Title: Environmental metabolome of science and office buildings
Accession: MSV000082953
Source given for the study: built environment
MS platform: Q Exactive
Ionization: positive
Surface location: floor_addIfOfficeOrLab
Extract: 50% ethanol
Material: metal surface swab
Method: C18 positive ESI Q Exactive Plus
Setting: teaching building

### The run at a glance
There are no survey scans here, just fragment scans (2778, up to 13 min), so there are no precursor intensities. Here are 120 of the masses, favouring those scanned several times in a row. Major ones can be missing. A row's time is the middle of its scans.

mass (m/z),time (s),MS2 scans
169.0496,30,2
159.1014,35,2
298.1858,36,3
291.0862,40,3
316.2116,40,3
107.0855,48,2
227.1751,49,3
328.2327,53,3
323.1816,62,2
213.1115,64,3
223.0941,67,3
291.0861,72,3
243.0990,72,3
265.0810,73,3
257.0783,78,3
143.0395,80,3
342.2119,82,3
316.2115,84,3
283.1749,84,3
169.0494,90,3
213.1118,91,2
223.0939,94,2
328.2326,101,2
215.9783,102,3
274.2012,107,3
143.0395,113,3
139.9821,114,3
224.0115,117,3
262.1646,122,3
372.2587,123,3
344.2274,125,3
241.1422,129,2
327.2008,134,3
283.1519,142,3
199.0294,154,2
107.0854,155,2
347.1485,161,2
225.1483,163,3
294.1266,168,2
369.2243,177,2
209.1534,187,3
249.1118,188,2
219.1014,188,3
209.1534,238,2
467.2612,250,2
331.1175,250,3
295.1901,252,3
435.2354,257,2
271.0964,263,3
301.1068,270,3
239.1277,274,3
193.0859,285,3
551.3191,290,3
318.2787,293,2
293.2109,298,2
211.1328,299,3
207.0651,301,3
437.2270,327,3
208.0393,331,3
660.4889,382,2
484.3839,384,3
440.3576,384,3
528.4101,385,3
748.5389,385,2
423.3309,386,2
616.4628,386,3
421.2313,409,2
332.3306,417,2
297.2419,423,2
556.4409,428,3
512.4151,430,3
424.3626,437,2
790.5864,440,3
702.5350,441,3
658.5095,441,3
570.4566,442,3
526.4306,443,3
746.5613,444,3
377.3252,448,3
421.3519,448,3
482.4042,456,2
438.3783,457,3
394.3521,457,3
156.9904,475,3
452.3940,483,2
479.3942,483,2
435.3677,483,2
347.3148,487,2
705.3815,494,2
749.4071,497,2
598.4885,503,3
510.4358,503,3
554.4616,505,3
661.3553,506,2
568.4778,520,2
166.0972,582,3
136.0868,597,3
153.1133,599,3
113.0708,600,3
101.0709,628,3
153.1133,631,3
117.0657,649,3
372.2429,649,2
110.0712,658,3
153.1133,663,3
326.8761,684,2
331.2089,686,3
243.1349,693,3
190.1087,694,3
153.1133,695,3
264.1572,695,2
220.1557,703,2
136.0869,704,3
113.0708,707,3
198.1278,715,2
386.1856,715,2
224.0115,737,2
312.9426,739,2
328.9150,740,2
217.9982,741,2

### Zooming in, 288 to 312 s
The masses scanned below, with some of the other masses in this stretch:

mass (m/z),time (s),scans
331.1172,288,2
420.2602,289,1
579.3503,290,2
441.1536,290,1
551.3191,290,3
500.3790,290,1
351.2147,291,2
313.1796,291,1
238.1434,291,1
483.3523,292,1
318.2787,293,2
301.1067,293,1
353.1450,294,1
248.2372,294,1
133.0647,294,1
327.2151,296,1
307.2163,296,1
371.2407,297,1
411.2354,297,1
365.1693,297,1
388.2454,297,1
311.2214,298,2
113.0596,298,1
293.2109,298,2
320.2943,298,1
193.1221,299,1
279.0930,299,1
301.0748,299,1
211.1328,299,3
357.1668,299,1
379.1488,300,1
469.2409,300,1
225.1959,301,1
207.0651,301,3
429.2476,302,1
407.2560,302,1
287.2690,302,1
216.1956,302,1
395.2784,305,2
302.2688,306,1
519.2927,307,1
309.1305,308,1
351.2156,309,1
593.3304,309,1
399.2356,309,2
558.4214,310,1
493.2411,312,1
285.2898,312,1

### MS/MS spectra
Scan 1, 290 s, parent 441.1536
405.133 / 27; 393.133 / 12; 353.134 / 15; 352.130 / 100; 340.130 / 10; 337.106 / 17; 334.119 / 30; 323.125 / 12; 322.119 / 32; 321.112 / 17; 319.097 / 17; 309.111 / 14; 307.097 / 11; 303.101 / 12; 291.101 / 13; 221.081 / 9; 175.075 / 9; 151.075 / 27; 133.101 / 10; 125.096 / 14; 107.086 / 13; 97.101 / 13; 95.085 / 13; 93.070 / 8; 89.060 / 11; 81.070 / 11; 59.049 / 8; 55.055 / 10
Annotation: Ion formula probably C24H25O8+.
Assigned peaks: 405.133 = C24H21O6+; 393.133 = C23H21O6+; 352.130 = C21H20O5+•; 340.130 = C20H20O5+•; 337.106 = C20H17O5+; 334.119 = C21H18O4+•; 322.119 = C20H18O4+•; 321.112 = C20H17O4+; 319.097 = C20H15O4+; 309.111 = C19H17O4+; 307.097 = C19H15O4+; 303.101 = C20H15O3+; 291.101 = C19H15O3+; 221.081 = C12H13O4+; 175.075 = C11H11O2+; 151.075 = C9H11O2+; 133.101 = C10H13+; 125.096 = C8H13O+; 107.086 = C8H11+; 97.101 = C7H13+; 95.085 = C7H11+; 93.070 = C7H9+; 89.060 = C4H9O2+; 81.070 = C6H9+; 59.049 = C3H7O+; 55.055 = C4H7+

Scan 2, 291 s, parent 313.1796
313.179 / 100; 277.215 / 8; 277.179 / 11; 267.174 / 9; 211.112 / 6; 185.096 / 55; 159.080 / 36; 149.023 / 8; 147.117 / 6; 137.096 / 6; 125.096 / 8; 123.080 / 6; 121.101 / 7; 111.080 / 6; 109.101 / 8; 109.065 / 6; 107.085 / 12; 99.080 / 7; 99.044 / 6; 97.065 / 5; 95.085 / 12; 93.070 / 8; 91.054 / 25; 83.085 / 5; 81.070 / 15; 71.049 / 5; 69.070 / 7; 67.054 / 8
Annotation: Composition C20H25O3+; not identified further.
Assigned peaks: 313.179 = precursor; 267.174 = C19H23O+; 211.112 = C15H15O+; 185.096 = C13H13O+; 159.080 = C11H11O+; 149.023 = C8H5O3+; 147.117 = C11H15+; 137.096 = C9H13O+; 125.096 = C8H13O+; 123.080 = C8H11O+; 121.101 = C9H13+; 111.080 = C7H11O+; 109.101 = C8H13+; 109.065 = C7H9O+; 107.085 = C8H11+; 99.080 = C6H11O+; 99.044 = C5H7O2+; 97.065 = C6H9O+; 95.085 = C7H11+; 93.070 = C7H9+; 91.054 = C7H7+; 83.085 = C6H11+; 81.070 = C6H9+; 71.049 = C4H7O+; 69.070 = C5H9+; 67.054 = C5H7+

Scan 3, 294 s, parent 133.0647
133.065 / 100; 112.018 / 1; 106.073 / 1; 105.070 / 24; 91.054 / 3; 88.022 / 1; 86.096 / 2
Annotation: Composition C9H9O+; not identified further.
Assigned peaks: 133.065 = precursor; 105.070 = C8H9+; 91.054 = C7H7+

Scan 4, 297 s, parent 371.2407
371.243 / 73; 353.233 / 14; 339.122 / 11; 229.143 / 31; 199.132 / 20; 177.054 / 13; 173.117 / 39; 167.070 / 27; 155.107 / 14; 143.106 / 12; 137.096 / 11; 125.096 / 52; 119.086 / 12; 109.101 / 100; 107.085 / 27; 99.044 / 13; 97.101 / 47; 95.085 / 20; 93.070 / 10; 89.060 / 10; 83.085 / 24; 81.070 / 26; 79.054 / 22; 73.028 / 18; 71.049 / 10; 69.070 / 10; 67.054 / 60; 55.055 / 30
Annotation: C20H35O6+; most likely C20H34O6 as [M+H]+. No structure assigned.
Assigned peaks: 371.243 = precursor; 353.233 = C20H33O5+; 229.143 = C12H21O4+; 199.132 = C11H19O3+; 177.054 = C10H9O3+; 173.117 = C9H17O3+; 167.070 = C9H11O3+; 155.107 = C9H15O2+; 143.106 = C8H15O2+; 137.096 = C9H13O+; 125.096 = C8H13O+; 119.086 = C9H11+; 109.101 = C8H13+; 107.085 = C8H11+; 99.044 = C5H7O2+; 97.101 = C7H13+; 95.085 = C7H11+; 93.070 = C7H9+; 89.060 = C4H9O2+; 83.085 = C6H11+; 81.070 = C6H9+; 79.054 = C6H7+; 73.028 = C3H5O2+; 71.049 = C4H7O+; 69.070 = C5H9+; 67.054 = C5H7+; 55.055 = C4H7+

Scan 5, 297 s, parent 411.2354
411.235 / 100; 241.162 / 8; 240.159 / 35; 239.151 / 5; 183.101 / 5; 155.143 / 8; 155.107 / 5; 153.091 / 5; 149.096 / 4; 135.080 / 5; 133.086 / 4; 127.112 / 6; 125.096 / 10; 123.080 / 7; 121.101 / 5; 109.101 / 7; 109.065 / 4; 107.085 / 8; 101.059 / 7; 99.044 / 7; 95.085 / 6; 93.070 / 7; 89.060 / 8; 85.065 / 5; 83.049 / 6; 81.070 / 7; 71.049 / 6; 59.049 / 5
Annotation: Ion formula probably C22H35O7+. This ion alone may not settle the call.
Assigned peaks: 411.235 = precursor; 183.101 = C10H15O3+; 155.143 = C10H19O+; 155.107 = C9H15O2+; 153.091 = C9H13O2+; 149.096 = C10H13O+; 135.080 = C9H11O+; 133.086 = C6H13O3+; 127.112 = C8H15O+; 125.096 = C8H13O+; 123.080 = C8H11O+; 121.101 = C9H13+; 109.101 = C8H13+; 109.065 = C7H9O+; 107.085 = C8H11+; 101.059 = C5H9O2+; 99.044 = C5H7O2+; 95.085 = C7H11+; 93.070 = C7H9+; 89.060 = C4H9O2+; 85.065 = C5H9O+; 83.049 = C5H7O+; 81.070 = C6H9+; 71.049 = C4H7O+; 59.049 = C3H7O+

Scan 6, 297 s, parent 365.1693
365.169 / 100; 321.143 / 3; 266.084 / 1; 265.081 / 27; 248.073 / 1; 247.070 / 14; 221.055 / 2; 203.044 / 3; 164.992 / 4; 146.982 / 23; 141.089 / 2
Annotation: Likely bis(2-butoxyethyl) 2-hydroxyethyl phosphate, CCCCOCCOP(=O)(OCCO)OCCOCCCC (C14H31O7P, [M+Na]+). Class: Organic phosphoric acids and derivatives.
Assigned peaks: 365.169 = precursor; 321.143 = C12H27NaO6P+; 265.081 = C8H19NaO6P+; 247.070 = C8H17NaO5P+; 221.055 = C6H15NaO5P+; 203.044 = C6H13NaO4P+; 164.992 = C2H7NaO5P+; 146.982 = C2H5NaO4P+; 141.089 = C6H14NaO2+
Possible structures for C14H31O7P [M+Na]+ (probability): 0.74 bis(2-butoxyethyl) 2-hydroxyethyl phosphate, CCCCOCCOP(=O)(OCCO)OCCOCCCC; 0.26 other

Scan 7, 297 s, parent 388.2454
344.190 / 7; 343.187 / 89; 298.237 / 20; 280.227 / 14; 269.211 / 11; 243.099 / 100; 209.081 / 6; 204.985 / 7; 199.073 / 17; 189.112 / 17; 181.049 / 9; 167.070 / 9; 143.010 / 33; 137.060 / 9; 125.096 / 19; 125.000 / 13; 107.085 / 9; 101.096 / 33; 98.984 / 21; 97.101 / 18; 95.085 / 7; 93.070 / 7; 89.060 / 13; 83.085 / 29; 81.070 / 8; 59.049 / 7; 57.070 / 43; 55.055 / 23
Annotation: C16H39NO7P+; most likely C16H35O7P as [M+NH4]+. No structure assigned.
Assigned peaks: 343.187 = C14H32O7P+; 243.099 = C8H20O6P+; 199.073 = C6H16O5P+; 189.112 = C9H17O4+; 167.070 = C9H11O3+; 143.010 = C2H8O5P+; 137.060 = C8H9O2+; 125.096 = C8H13O+; 125.000 = C2H6O4P+; 107.085 = C8H11+; 101.096 = C6H13O+; 98.984 = H4O4P+; 97.101 = C7H13+; 95.085 = C7H11+; 93.070 = C7H9+; 89.060 = C4H9O2+; 83.085 = C6H11+; 81.070 = C6H9+; 59.049 = C3H7O+; 57.070 = C4H9+; 55.055 = C4H7+

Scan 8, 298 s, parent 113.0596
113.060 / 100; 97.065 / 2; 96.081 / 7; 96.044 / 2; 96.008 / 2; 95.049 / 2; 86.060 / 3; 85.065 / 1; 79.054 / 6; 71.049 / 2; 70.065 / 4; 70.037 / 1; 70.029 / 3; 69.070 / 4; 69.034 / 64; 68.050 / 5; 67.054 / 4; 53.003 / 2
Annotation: [M+H-H2O]+ of C6H10O3; best candidate, uncertain: (Hydroxyethyl)methacrylate, C=C(C)C(=O)OCCO.
Assigned peaks: 113.060 = precursor; 69.070 = C5H9+; 69.034 = C4H5O+; 67.054 = C5H7+
Possible structures for C6H10O3 [M+H-H2O]+ (probability): 0.67 (Hydroxyethyl)methacrylate, C=C(C)C(=O)OCCO; 0.33 other

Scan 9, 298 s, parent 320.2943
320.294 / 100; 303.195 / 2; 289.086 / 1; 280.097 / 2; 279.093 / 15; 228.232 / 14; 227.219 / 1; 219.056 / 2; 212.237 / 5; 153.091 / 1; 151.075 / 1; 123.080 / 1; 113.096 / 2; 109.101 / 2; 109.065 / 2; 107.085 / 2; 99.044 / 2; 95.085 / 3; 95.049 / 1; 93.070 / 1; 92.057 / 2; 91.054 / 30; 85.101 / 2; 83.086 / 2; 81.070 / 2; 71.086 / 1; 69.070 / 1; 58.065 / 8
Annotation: [M]+ of C21H38NO; a weak lead is benzyl-(5-hydroxydodecyl)-dimethylazanium, CCCCCCCC(O)CCCC[N+](C)(C)Cc1ccccc1 or something close to it. Class: Benzene and substituted derivatives.
Assigned peaks: 320.294 = precursor; 228.232 = C14H30NO+; 212.237 = C14H30N+; 123.080 = C8H11O+; 113.096 = C7H13O+; 109.101 = C8H13+; 109.065 = C7H9O+; 107.085 = C8H11+; 95.085 = C7H11+; 95.049 = C6H7O+; 93.070 = C7H9+; 91.054 = C7H7+; 85.101 = C6H13+; 83.086 = C6H11+; 81.070 = C6H9+; 71.086 = C5H11+; 69.070 = C5H9+; 58.065 = C3H8N+

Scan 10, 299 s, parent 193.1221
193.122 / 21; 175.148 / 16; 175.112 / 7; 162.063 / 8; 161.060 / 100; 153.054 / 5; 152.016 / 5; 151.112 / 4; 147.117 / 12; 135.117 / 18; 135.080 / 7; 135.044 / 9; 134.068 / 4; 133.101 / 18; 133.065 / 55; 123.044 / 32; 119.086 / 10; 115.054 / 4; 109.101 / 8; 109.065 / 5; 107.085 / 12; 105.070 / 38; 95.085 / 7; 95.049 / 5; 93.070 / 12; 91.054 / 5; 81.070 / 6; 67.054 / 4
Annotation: Composition C12H17O2+; not identified further.
Assigned peaks: 193.122 = precursor; 175.112 = C12H15O+; 151.112 = C10H15O+; 147.117 = C11H15+; 135.117 = C10H15+; 135.080 = C9H11O+; 135.044 = C8H7O2+; 133.101 = C10H13+; 133.065 = C9H9O+; 123.044 = C7H7O2+; 119.086 = C9H11+; 109.101 = C8H13+; 109.065 = C7H9O+; 107.085 = C8H11+; 105.070 = C8H9+; 95.085 = C7H11+; 95.049 = C6H7O+; 93.070 = C7H9+; 91.054 = C7H7+; 81.070 = C6H9+

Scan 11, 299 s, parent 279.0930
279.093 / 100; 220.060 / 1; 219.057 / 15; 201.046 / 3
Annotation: Ion formula probably C18H16OP+.

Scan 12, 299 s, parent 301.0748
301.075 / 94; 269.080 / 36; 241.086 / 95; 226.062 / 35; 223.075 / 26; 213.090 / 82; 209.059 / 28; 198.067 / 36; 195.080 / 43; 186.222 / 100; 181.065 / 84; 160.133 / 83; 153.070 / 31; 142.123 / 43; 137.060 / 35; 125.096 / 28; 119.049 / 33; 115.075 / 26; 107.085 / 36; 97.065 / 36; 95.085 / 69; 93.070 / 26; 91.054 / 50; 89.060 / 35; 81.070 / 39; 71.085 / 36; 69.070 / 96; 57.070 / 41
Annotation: Ion formula probably C18H15NaOP+. This ion alone may not settle the call.

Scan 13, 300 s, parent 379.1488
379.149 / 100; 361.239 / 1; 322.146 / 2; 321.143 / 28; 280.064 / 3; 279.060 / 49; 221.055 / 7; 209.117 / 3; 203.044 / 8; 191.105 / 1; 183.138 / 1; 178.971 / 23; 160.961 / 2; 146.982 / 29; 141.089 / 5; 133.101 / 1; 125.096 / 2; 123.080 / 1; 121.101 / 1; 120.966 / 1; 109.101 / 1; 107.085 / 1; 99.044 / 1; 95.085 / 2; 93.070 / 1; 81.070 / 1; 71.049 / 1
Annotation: C14H29NaO8P+; most likely C14H29O8P as [M+Na]+. No structure assigned.
Assigned peaks: 379.149 = precursor; 321.143 = C12H27NaO6P+; 279.060 = C8H17NaO7P+; 221.055 = C6H15NaO5P+; 209.117 = C12H17O3+; 203.044 = C6H13NaO4P+; 178.971 = C2H5NaO6P+; 160.961 = C2H3NaO5P+; 146.982 = C2H5NaO4P+; 141.089 = C6H14NaO2+
Possible structures for C14H29O8P [M+Na]+ (probability): 0.15 CCCCOCCOP(=O)(OCCOCCCC)OCC(=O)O (in silico); 0.03 2-bis(hexylperoxy)phosphoryloxyacetic acid, CCCCCCOOP(=O)(OCC(=O)O)OOCCCCCC; 0.82 other

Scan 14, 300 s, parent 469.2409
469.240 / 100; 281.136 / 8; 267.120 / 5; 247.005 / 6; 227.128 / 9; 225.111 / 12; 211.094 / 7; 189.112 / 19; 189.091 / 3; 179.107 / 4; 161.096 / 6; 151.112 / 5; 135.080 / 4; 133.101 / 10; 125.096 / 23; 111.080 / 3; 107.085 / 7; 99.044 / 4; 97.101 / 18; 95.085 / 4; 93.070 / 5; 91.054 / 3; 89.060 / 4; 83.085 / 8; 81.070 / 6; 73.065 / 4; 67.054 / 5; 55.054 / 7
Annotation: Ion formula probably C24H37O9+.
Assigned peaks: 469.240 = precursor; 227.128 = C12H19O4+; 189.112 = C9H17O4+; 189.091 = C12H13O2+; 179.107 = C11H15O2+; 161.096 = C11H13O+; 151.112 = C10H15O+; 135.080 = C9H11O+; 133.101 = C10H13+; 125.096 = C8H13O+; 111.080 = C7H11O+; 107.085 = C8H11+; 99.044 = C5H7O2+; 97.101 = C7H13+; 95.085 = C7H11+; 93.070 = C7H9+; 91.054 = C7H7+; 89.060 = C4H9O2+; 83.085 = C6H11+; 81.070 = C6H9+; 73.065 = C4H9O+; 67.054 = C5H7+; 55.054 = C4H7+

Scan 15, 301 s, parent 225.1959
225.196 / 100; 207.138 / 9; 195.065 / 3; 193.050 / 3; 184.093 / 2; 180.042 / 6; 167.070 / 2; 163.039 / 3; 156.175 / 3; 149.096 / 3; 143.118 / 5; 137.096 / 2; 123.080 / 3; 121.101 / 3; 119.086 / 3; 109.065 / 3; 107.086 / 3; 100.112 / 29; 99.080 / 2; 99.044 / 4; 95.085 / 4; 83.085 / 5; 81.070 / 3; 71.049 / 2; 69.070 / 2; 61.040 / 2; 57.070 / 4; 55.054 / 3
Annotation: [M+H]+ of C13H24N2O; best candidate, uncertain: Dicyclohexylurea, O=C(NC1CCCCC1)NC1CCCCC1.
Assigned peaks: 225.196 = precursor; 156.175 = C10H22N+; 143.118 = C7H15N2O+; 137.096 = C9H13O+; 123.080 = C8H11O+; 121.101 = C9H13+; 119.086 = C9H11+; 109.065 = C7H9O+; 107.086 = C8H11+; 100.112 = C6H14N+; 99.080 = C6H11O+; 95.085 = C7H11+; 83.085 = C6H11+; 81.070 = C6H9+; 71.049 = C4H7O+; 69.070 = C5H9+; 57.070 = C4H9+; 55.054 = C4H7+
Possible structures for C13H24N2O [M+H]+ (probability): 0.65 Dicyclohexylurea, O=C(NC1CCCCC1)NC1CCCCC1; 0.35 other

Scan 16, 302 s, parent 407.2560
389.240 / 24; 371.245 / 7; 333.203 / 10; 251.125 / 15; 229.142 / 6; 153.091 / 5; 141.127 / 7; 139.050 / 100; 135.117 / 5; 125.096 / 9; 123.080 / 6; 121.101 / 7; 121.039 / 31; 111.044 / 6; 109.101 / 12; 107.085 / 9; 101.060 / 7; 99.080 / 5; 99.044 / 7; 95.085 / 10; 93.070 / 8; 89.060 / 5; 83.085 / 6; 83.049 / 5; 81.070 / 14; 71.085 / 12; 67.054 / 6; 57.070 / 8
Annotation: By mass alone: 141.127 C9H17O+, 139.050 C6H7N2O2+, 135.117 C10H15+, 125.096 C8H13O+, 123.080 C8H11O+, 121.101 C9H13+, 111.044 C6H7O2+, 109.101 C8H13+, 107.085 C8H11+, 101.060 C5H9O2+, 99.080 C6H11O+, 99.044 C5H7O2+, 95.085 C7H11+, 93.070 C7H9+, 89.060 C4H9O2+, 83.085 C6H11+, 83.049 C5H7O+, 81.070 C6H9+, 71.085 C5H11+, 67.054 C5H7+, 57.070 C4H9+. Formula: undetermined. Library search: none.

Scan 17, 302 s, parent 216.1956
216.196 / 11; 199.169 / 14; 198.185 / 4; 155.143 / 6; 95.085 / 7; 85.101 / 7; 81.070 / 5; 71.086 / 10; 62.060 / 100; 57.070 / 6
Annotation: [M+H]+ of C12H25NO2; best candidate, uncertain: NAE 10:0, CCCCCCCCCC(=O)NCCO. Class: Organonitrogen compounds.
Assigned peaks: 216.196 = precursor; 199.169 = C12H23O2+; 198.185 = C12H24NO+; 155.143 = C10H19O+; 95.085 = C7H11+; 85.101 = C6H13+; 81.070 = C6H9+; 71.086 = C5H11+; 62.060 = C2H8NO+; 57.070 = C4H9+
Possible structures for C12H25NO2 [M+H]+ (probability): 0.67 NAE 10:0, CCCCCCCCCC(=O)NCCO; 0.03 1-(2-hydroxyethylamino)dec-1-en-2-ol, CCCCCCCCC(O)=CNCCO; 0.30 other

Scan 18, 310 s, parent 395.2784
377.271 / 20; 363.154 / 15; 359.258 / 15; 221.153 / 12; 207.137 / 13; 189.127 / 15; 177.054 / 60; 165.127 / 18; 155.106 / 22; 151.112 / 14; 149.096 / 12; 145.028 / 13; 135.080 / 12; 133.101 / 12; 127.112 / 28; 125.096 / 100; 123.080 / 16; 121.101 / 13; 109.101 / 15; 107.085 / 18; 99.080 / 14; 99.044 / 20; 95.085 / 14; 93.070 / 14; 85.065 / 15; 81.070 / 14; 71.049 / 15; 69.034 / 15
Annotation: Composition C23H39O5+; not identified further.
Assigned peaks: 359.258 = C23H35O3+; 221.153 = C14H21O2+; 207.137 = C13H19O2+; 189.127 = C13H17O+; 177.054 = C10H9O3+; 165.127 = C11H17O+; 155.106 = C9H15O2+; 151.112 = C10H15O+; 149.096 = C10H13O+; 145.028 = C9H5O2+; 135.080 = C9H11O+; 133.101 = C10H13+; 127.112 = C8H15O+; 125.096 = C8H13O+; 123.080 = C8H11O+; 121.101 = C9H13+; 109.101 = C8H13+; 107.085 = C8H11+; 99.080 = C6H11O+; 99.044 = C5H7O2+; 95.085 = C7H11+; 93.070 = C7H9+; 85.065 = C5H9O+; 81.070 = C6H9+; 71.049 = C4H7O+; 69.034 = C4H5O+

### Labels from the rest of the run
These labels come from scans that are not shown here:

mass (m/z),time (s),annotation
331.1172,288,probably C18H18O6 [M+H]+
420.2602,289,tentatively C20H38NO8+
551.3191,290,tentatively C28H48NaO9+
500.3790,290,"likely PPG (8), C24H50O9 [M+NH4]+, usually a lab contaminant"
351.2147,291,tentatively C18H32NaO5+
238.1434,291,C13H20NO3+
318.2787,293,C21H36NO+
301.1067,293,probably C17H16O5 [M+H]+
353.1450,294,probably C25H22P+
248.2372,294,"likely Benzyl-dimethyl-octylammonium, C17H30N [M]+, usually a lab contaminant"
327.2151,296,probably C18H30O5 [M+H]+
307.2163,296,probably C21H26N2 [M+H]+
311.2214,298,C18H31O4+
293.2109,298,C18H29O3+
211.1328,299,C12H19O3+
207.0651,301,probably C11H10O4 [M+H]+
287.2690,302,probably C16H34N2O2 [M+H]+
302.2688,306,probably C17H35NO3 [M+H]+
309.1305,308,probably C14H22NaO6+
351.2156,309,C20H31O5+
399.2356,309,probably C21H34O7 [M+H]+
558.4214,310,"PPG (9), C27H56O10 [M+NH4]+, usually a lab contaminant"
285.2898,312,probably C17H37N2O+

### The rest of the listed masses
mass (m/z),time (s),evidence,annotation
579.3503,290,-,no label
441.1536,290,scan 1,tentatively C24H25O8+
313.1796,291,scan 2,C20H25O3+
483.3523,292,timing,"probably [M+H]+ of the molecule that gives 500.3790 (likely PPG (8)), usually a lab contaminant"
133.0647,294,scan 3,C9H9O+
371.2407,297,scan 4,probably C20H34O6 [M+H]+
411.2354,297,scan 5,tentatively C22H35O7+
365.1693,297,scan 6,"likely bis(2-butoxyethyl) 2-hydroxyethyl phosphate, C14H31O7P [M+Na]+, usually a lab contaminant"
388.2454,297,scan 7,probably C16H35O7P [M+NH4]+
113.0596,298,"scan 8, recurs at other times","tentatively (Hydroxyethyl)methacrylate, C6H10O3 [M+H-H2O]+, usually a lab contaminant (perhaps background, or a peak's tail)"
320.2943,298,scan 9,"tentatively benzyl-(5-hydroxydodecyl)-dimethylazanium or an isomer, C21H38NO [M]+, usually a lab contaminant"
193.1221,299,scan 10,C12H17O2+
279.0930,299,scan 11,tentatively C18H16OP+
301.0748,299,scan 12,tentatively C18H15NaOP+
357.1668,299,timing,probably [M+H]+ of the molecule that gives 379.1488 (C14H29O8P)
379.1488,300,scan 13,probably C14H29O8P [M+Na]+
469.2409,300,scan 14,tentatively C24H37O9+
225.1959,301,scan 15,"tentatively Dicyclohexylurea, C13H24N2O [M+H]+, usually a lab contaminant"
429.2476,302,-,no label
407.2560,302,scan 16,no label
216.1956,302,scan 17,"tentatively NAE 10:0, C12H25NO2 [M+H]+"
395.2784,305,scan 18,C23H39O5+
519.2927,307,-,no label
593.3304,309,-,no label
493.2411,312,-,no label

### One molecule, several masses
- At 290 s, 2 masses probably come from one molecule, likely PPG (8) (C24H50O9), usually a lab contaminant: 500.3790 [M+NH4]+ and 483.3523 [M+H]+.
- At 300 s, 2 masses probably come from one molecule, C14H29O8P: 379.1488 [M+Na]+ and 357.1668 [M+H]+.